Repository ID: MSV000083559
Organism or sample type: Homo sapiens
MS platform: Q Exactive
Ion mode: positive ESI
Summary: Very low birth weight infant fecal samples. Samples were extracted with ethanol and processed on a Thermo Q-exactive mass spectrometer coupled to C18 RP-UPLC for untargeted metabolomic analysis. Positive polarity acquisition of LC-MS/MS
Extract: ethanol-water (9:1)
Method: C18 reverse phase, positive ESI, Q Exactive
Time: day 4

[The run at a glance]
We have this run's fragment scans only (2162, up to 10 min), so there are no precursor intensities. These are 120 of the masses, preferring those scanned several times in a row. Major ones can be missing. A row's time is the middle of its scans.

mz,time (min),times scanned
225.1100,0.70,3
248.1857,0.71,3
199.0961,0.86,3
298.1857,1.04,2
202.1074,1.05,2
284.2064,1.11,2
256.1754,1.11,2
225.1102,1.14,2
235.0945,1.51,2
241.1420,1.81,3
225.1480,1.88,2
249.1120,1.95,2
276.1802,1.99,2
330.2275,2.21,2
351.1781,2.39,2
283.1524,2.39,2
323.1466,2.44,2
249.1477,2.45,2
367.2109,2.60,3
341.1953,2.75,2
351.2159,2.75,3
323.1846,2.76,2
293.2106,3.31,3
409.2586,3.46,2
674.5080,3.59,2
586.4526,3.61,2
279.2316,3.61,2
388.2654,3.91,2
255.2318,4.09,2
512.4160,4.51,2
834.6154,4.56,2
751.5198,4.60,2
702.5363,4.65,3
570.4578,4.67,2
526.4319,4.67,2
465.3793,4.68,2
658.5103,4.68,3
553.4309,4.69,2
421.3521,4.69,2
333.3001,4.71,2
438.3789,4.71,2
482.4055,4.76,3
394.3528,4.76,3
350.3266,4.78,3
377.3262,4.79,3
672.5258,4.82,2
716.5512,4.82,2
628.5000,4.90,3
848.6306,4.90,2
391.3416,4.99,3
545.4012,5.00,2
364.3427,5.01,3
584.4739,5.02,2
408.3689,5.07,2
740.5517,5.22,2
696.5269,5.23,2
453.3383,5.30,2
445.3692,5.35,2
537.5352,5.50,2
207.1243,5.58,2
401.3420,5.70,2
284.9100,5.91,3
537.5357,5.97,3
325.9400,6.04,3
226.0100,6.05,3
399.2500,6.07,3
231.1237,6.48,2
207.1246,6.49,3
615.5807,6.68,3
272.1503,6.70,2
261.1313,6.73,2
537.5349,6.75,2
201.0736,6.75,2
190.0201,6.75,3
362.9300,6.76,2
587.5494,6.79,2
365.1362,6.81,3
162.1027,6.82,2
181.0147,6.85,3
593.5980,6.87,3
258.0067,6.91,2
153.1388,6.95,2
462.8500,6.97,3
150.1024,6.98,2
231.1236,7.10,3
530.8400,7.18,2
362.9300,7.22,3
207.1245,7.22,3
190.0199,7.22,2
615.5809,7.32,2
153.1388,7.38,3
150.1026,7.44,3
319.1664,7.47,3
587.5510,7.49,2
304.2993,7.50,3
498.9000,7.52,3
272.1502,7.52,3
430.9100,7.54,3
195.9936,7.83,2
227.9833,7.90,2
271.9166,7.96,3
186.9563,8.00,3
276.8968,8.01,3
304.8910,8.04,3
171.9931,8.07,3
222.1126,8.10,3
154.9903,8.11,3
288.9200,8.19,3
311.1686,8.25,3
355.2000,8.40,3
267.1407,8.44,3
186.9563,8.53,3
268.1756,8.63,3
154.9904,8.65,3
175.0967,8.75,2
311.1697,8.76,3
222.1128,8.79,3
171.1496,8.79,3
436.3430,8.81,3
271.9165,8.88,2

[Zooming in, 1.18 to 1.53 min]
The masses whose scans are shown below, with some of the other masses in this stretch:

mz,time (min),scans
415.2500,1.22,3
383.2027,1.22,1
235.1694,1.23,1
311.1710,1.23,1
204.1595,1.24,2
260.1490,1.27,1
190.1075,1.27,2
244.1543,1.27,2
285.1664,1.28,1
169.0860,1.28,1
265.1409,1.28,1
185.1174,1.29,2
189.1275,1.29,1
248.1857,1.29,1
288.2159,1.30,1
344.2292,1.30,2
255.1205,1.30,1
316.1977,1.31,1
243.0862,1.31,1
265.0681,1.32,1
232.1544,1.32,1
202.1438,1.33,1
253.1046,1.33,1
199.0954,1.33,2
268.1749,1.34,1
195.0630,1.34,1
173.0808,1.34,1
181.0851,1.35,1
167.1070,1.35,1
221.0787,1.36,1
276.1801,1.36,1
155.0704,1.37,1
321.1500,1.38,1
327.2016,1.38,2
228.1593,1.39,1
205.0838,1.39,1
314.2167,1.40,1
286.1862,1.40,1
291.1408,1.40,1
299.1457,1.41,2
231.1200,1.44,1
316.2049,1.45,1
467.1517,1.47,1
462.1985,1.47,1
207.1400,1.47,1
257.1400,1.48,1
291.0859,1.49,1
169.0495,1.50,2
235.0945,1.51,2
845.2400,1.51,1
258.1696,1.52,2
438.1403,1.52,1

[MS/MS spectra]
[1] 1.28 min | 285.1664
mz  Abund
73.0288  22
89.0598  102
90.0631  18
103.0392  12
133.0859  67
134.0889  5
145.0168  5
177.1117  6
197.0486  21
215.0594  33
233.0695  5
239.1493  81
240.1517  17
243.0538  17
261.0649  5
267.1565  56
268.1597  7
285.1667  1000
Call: Losses from the precursor: H2O to 267.1565. Ranked ion formulas (unconfirmed): C10H25N2O7+, score 0.60. Top candidate: [M+H]+ of C10H24N2O7. Assuming C10H25N2O7+: assigned ions: 267.1565 C10H23N2O6+, 177.1117 C8H17O4+, 133.0859 C6H13O3+, 103.0392 C4H7O3+, 89.0598 C4H9O2+, 73.0288 C3H5O2+. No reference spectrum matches.

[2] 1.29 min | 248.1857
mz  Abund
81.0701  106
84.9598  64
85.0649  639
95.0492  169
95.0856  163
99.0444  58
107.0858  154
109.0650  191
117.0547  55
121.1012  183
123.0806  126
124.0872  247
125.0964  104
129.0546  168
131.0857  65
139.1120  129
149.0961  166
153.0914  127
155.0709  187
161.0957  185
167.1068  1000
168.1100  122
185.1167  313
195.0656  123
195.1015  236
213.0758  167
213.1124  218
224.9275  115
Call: Likely formula C12H22O4 ([M+NH4]+, ion C12H26NO4+).
Peaks:
185.1167: C10H17O3+
167.1068: C10H15O2+
153.0914: C9H13O2+
149.0961: C10H13O+
139.1120: C9H15O+
131.0857: C10H11+
129.0546: C6H9O3+
125.0964: C8H13O+
123.0806: C8H11O+
121.1012: C9H13+
117.0547: C5H9O3+
109.0650: C7H9O+
107.0858: C8H11+
99.0444: C5H7O2+
95.0856: C7H11+
95.0492: C6H7O+
85.0649: C5H9O+
81.0701: C6H9+

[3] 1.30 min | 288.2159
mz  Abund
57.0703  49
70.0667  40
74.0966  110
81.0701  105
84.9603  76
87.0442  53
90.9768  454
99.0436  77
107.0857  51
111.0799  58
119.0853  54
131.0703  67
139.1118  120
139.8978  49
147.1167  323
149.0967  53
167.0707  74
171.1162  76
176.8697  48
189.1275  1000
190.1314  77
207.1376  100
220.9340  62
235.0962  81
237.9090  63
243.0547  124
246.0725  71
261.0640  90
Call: Tentative composition C15H30NO4+. This scan alone may not settle the call.
Peaks:
207.1376: C13H19O2+
189.1275: C13H17O+
171.1162: C13H15+
149.0967: C10H13O+
147.1167: C11H15+
139.1118: C9H15O+
131.0703: C6H11O3+
119.0853: C9H11+
111.0799: C7H11O+
107.0857: C8H11+
99.0436: C5H7O2+
87.0442: C4H7O2+
81.0701: C6H9+
74.0966: C4H12N+
57.0703: C4H9+

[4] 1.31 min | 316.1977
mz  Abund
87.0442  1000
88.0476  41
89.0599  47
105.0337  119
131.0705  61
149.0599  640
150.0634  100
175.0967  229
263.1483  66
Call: Low-mass fragments fit 87.0442 C4H7O2+. Formula: undetermined. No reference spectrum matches.

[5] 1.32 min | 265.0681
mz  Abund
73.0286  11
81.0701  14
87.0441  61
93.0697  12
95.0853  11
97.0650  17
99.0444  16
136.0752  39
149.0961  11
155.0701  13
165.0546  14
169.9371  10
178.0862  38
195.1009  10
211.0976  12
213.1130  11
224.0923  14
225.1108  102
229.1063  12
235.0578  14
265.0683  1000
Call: Tentative composition C11H14NaO6+. This scan alone may not settle the call.

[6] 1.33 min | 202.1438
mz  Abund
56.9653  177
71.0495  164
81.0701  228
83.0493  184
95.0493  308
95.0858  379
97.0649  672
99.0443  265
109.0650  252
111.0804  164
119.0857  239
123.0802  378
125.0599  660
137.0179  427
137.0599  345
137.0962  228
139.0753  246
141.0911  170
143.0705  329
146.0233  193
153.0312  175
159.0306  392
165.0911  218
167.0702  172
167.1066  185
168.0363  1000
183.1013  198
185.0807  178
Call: Likely formula C10H16O3 ([M+NH4]+, ion C10H20NO3+).
Peaks:
167.1066: C10H15O2+
143.0705: C7H11O3+
141.0911: C8H13O2+
139.0753: C8H11O2+
137.0962: C9H13O+
125.0599: C7H9O2+
123.0802: C8H11O+
119.0857: C9H11+
111.0804: C7H11O+
109.0650: C7H9O+
99.0443: C5H7O2+
97.0649: C6H9O+
95.0858: C7H11+
95.0493: C6H7O+
83.0493: C5H7O+
81.0701: C6H9+
71.0495: C4H7O+

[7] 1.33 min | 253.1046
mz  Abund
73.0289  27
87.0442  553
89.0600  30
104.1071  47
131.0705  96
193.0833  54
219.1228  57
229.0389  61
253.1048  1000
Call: Likely formula C11H18O5 ([M+Na]+, ion C11H18NaO5+).
Peaks:
253.1048: C11H18NaO5+ precursor
193.0833: C9H14NaO3+
131.0705: C6H11O3+
89.0600: C4H9O2+
87.0442: C4H7O2+
73.0289: C3H5O2+

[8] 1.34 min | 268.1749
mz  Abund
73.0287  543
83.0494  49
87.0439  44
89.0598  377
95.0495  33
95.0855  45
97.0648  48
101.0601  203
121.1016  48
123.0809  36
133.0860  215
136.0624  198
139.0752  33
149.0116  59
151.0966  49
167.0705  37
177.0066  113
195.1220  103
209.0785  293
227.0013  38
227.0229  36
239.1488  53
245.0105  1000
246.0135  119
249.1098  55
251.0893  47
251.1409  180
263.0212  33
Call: Composition C11H26NO6+; not identified further. This scan alone may not settle the call.

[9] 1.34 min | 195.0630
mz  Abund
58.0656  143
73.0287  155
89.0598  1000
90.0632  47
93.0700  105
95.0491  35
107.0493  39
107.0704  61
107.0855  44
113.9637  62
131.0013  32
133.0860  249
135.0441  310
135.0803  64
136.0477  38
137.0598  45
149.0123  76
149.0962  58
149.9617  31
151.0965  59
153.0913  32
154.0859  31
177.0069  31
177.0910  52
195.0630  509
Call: Tentative composition C8H12NaO4+.
Peaks:
195.0630: C8H12NaO4+ precursor
137.0598: C8H9O2+
135.0441: C8H7O2+
107.0704: C4H11O3+
93.0700: C7H9+
89.0598: C4H9O2+
73.0287: C3H5O2+

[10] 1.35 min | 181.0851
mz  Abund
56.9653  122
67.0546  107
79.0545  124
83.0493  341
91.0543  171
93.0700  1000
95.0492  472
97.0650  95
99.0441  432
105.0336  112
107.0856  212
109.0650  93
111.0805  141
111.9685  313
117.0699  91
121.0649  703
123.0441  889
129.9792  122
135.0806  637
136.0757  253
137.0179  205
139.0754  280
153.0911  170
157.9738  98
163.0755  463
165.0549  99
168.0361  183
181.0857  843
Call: Composition C10H13O3+; not identified further. This scan alone may not settle the call.
Peaks:
181.0857: C10H13O3+ precursor
165.0549: C9H9O3+
163.0755: C10H11O2+
153.0911: C9H13O2+
139.0754: C8H11O2+
135.0806: C9H11O+
123.0441: C7H7O2+
121.0649: C8H9O+
117.0699: C9H9+
111.0805: C7H11O+
109.0650: C7H9O+
107.0856: C8H11+
105.0336: C7H5O+
99.0441: C5H7O2+
97.0650: C6H9O+
95.0492: C6H7O+
93.0700: C7H9+
91.0543: C7H7+
83.0493: C5H7O+
79.0545: C6H7+
67.0546: C5H7+

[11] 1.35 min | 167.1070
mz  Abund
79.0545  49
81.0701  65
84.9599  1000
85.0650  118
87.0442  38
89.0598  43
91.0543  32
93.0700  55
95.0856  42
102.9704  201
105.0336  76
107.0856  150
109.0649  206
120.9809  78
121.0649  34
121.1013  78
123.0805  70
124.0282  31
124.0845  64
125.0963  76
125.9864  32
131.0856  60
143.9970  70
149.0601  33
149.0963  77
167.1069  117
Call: Likely formula C10H14O2 ([M+H]+, ion C10H15O2+). Much of the strong signal is not assigned to this ion.

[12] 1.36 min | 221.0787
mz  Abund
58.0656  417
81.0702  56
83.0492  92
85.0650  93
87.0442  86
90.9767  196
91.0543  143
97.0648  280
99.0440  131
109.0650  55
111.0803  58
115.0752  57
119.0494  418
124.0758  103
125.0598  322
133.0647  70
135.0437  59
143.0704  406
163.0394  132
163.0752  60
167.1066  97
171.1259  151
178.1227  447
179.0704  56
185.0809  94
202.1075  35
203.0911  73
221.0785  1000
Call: Likely formula C10H14O4 ([M+Na]+, ion C10H14NaO4+).
Peaks:
221.0785: C10H14NaO4+ precursor
185.0809: C9H13O4+
179.0704: C10H11O3+
163.0752: C10H11O2+
143.0704: C7H11O3+
135.0437: C8H7O2+
133.0647: C9H9O+
125.0598: C7H9O2+
119.0494: C8H7O+
115.0752: C6H11O2+
111.0803: C7H11O+
109.0650: C7H9O+
99.0440: C5H7O2+
97.0648: C6H9O+
91.0543: C7H7+
87.0442: C4H7O2+
85.0650: C5H9O+
83.0492: C5H7O+
81.0702: C6H9+
Possible structures for C10H14O4 [M+Na]+ (probability):
Guaifenesin, COc1ccccc1OCC(O)CO (17%)
not listed (83%)

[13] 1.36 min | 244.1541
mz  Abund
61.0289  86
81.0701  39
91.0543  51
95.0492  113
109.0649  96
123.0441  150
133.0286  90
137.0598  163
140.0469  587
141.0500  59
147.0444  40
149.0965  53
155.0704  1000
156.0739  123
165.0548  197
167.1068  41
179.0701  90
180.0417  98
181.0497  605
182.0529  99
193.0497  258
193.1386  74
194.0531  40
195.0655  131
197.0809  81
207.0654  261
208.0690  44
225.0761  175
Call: Likely formula C12H18O4 ([M+NH4]+, ion C12H22NO4+).

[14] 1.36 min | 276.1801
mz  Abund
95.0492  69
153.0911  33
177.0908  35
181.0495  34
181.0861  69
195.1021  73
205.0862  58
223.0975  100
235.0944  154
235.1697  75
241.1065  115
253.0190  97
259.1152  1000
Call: Tentative composition C13H26NO5+. This ion alone may not settle the call. Much of the strong signal is not assigned to this ion.

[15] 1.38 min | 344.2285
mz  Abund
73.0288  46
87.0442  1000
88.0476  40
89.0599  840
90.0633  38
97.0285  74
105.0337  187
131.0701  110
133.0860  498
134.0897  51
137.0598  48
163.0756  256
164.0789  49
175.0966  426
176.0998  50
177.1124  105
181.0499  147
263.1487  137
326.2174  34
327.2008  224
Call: [M+NH4]+ of C14H30O8; best candidate, uncertain: heptaethylene glycol, OCCOCCOCCOCCOCCOCCOCCO. Class: Organooxygen compounds.
Peaks:
327.2008: C14H31O8+
263.1487: C12H23O6+
177.1124: C8H17O4+
175.0966: C8H15O4+
163.0756: C10H11O2+
137.0598: C8H9O2+
133.0860: C6H13O3+
131.0701: C6H11O3+
105.0337: C7H5O+
97.0285: C5H5O2+
89.0599: C4H9O2+
87.0442: C4H7O2+
73.0288: C3H5O2+
Possible structures for C14H30O8 [M+NH4]+ (probability):
heptaethylene glycol, OCCOCCOCCOCCOCCOCCOCCO (65%)
not listed (35%)

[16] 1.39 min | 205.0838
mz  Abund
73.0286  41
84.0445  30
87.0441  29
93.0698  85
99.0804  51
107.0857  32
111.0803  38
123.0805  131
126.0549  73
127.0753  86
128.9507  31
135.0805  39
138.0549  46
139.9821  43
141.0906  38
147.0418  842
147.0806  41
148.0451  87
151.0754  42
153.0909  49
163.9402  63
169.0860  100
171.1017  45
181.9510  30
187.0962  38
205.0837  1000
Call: Tentative composition C10H14NaO3+.
Peaks:
205.0837: C10H14NaO3+ precursor
169.0860: C9H13O3+
153.0909: C9H13O2+
151.0754: C9H11O2+
147.0806: C10H11O+
147.0418: C7H8NaO2+
141.0906: C8H13O2+
135.0805: C9H11O+
127.0753: C7H11O2+
123.0805: C8H11O+
111.0803: C7H11O+
99.0804: C6H11O+
93.0698: C7H9+
73.0286: C3H5O2+
Possible structures for C10H14O3 [M+Na]+ (probability):
2,2,6-trimethyl-7,7a-dihydro-3aH-1,3-benzodioxol-4-one, CC1=CC(=O)C2OC(C)(C)OC2C1 (5%)
2,2-dimethyl-4,4a,8,8a-tetrahydro-1,3-benzodioxin-5-one, CC1(C)OCC2C(=O)C=CCC2O1 (4%)
2,2,3a-trimethyl-4,7a-dihydro-1,3-benzodioxol-5-one, CC1(C)OC2C=CC(=O)CC2(C)O1 (3%)
not listed (88%)

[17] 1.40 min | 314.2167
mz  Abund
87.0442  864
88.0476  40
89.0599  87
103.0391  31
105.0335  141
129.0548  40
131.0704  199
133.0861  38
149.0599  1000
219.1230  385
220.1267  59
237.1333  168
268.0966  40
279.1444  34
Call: Tentative composition C13H32NO7+. This ion alone may not settle the call.
Peaks:
237.1333: C10H21O6+
219.1230: C10H19O5+
149.0599: C9H9O2+
131.0704: C6H11O3+
105.0335: C7H5O+
89.0599: C4H9O2+
87.0442: C4H7O2+

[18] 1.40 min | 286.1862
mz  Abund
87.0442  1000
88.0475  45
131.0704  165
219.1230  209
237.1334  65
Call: Likely formula C11H24O7 ([M+NH4]+, ion C11H28NO7+).
Peaks:
237.1334: C10H21O6+
219.1230: C10H19O5+
131.0704: C6H11O3+
87.0442: C4H7O2+
Possible structures for C11H24O7 [M+NH4]+ (probability):
COC(O)COCCOCCOCCOCCO (15%)
not listed (85%)

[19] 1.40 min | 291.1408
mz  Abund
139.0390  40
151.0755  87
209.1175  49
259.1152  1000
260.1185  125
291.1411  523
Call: Elutes with scan 18, and together they fit one molecule, C11H24O7, as [M+NH4]+ there and [M+Na]+ here. That would make the ion C11H24NaO7+.
Peaks:
291.1411: C11H24NaO7+ precursor
259.1152: C10H20NaO6+
151.0755: C9H11O2+

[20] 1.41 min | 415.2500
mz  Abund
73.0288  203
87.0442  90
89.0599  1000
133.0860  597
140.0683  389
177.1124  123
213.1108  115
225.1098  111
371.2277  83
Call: Low-mass fragments fit 89.0599 C4H9O2+, 87.0442 C4H7O2+, 73.0288 C3H5O2+. Possible markers: 89.0599 (polyethylene glycol unit). Formula: undetermined. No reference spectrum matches.

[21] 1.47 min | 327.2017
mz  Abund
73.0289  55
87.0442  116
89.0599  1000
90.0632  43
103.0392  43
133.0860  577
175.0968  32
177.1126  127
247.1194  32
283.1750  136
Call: [M+H]+ of C14H30O8; best candidate, uncertain: heptaethylene glycol, OCCOCCOCCOCCOCCOCCOCCO. Class: Organooxygen compounds.
Peaks:
283.1750: C12H27O7+
177.1126: C8H17O4+
133.0860: C6H13O3+
103.0392: C4H7O3+
89.0599: C4H9O2+
87.0442: C4H7O2+
73.0289: C3H5O2+
Possible structures for C14H30O8 [M+H]+ (probability):
heptaethylene glycol, OCCOCCOCCOCCOCCOCCOCCO (58%)
not listed (42%)

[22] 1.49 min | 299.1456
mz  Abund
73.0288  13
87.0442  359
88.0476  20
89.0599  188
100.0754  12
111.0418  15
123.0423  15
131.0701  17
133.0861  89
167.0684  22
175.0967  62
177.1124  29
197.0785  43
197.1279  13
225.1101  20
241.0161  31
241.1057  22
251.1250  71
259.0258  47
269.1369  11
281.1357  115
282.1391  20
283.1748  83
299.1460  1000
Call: Likely formula C13H24O6 ([M+Na]+, ion C13H24NaO6+). This scan alone may not settle the call.
Peaks:
299.1460: C13H24NaO6+ precursor
281.1357: C13H22NaO5+
251.1250: C12H20NaO4+
225.1101: C10H18NaO4+
197.0785: C8H14NaO4+
177.1124: C8H17O4+
175.0967: C8H15O4+
167.0684: C7H12NaO3+
133.0861: C6H13O3+
131.0701: C6H11O3+
123.0423: C5H8NaO2+
111.0418: C4H8NaO2+
89.0599: C4H9O2+
87.0442: C4H7O2+

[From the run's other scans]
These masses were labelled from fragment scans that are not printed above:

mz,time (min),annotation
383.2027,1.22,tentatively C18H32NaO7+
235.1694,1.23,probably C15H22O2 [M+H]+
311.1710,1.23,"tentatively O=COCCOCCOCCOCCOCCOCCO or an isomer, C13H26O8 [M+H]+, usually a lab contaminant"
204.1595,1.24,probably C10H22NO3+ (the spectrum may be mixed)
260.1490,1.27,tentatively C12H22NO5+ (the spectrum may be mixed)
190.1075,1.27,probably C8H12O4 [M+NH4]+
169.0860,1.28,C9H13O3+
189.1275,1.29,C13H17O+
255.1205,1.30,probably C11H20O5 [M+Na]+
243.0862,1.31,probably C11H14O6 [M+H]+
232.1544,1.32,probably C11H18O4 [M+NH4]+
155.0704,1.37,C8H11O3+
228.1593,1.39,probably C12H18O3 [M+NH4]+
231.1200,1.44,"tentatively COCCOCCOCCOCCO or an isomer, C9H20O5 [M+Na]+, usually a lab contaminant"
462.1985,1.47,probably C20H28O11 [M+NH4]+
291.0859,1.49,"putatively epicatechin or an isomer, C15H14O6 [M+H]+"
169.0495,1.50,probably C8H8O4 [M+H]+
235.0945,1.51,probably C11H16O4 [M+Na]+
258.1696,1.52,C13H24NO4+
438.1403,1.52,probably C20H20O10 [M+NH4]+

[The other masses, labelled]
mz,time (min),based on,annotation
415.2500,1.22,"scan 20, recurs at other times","unknown (perhaps background, or a peak's tail)"
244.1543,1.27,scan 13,probably C12H18O4 [M+NH4]+
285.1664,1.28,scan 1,unknown
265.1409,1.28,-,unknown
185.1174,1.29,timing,probably [M+H]+ of the molecule that gives 202.1438 (C10H16O3)
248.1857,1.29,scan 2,probably C12H22O4 [M+NH4]+
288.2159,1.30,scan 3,tentatively C15H30NO4+
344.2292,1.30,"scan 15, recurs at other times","tentatively heptaethylene glycol, C14H30O8 [M+NH4]+, usually a lab contaminant (perhaps background, or a peak's tail)"
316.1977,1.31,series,"probably a PEG-type polymer or detergent, one of a series with steps of C2H4O"
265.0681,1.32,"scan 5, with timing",probably [M+Na]+ of the molecule that gives 243.0862 (C11H14O6)
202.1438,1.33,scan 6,probably C10H16O3 [M+NH4]+
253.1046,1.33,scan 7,probably C11H18O5 [M+Na]+
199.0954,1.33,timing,probably [M+H]+ of the molecule that gives 221.0787 (C10H14O4)
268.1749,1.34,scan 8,probably C11H26NO6+
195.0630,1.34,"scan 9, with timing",probably [M+Na]+ of the molecule that gives 190.1075 (C8H12O4)
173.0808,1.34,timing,probably [M+H]+ of the molecule that gives 190.1075 (C8H12O4)
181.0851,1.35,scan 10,probably C10H13O3+
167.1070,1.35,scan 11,probably C10H14O2 [M+H]+ (the spectrum may be mixed)
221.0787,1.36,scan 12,probably C10H14O4 [M+Na]+
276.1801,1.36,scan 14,tentatively C13H26NO5+ (the spectrum may be mixed)
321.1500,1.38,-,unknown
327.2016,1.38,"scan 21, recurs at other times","tentatively heptaethylene glycol, C14H30O8 [M+H]+, usually a lab contaminant (perhaps background, or a peak's tail)"
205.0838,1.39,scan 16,tentatively C10H14NaO3+
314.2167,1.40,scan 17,tentatively C13H32NO7+
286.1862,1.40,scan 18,probably C11H24O7 [M+NH4]+
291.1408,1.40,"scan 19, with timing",probably [M+Na]+ of the molecule that gives 286.1862 (C11H24O7)
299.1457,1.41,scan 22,probably C13H24O6 [M+Na]+
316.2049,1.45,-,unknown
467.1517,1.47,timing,probably [M+Na]+ of the molecule that gives 462.1985 (C20H28O11)
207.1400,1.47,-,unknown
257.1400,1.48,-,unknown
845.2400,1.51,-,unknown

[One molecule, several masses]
- At 1.27 min, 3 masses probably come from one molecule, C8H12O4: 190.1075 [M+NH4]+, 173.0808 [M+H]+ and 195.0630 [M+Na]+.
- At 1.31 min, 2 masses probably come from one molecule, C11H14O6: 243.0862 [M+H]+ and 265.0681 [M+Na]+.
- At 1.33 min, 2 masses probably come from one molecule, C10H16O3: 202.1438 [M+NH4]+ and 185.1174 [M+H]+.
- At 1.36 min, 2 masses probably come from one molecule, C10H14O4: 221.0787 [M+Na]+ and 199.0954 [M+H]+.
- At 1.40 min, 2 masses probably come from one molecule, C11H24O7: 286.1862 [M+NH4]+ and 291.1408 [M+Na]+.
- At 1.47 min, 2 masses probably come from one molecule, C20H28O11: 462.1985 [M+NH4]+ and 467.1517 [M+Na]+.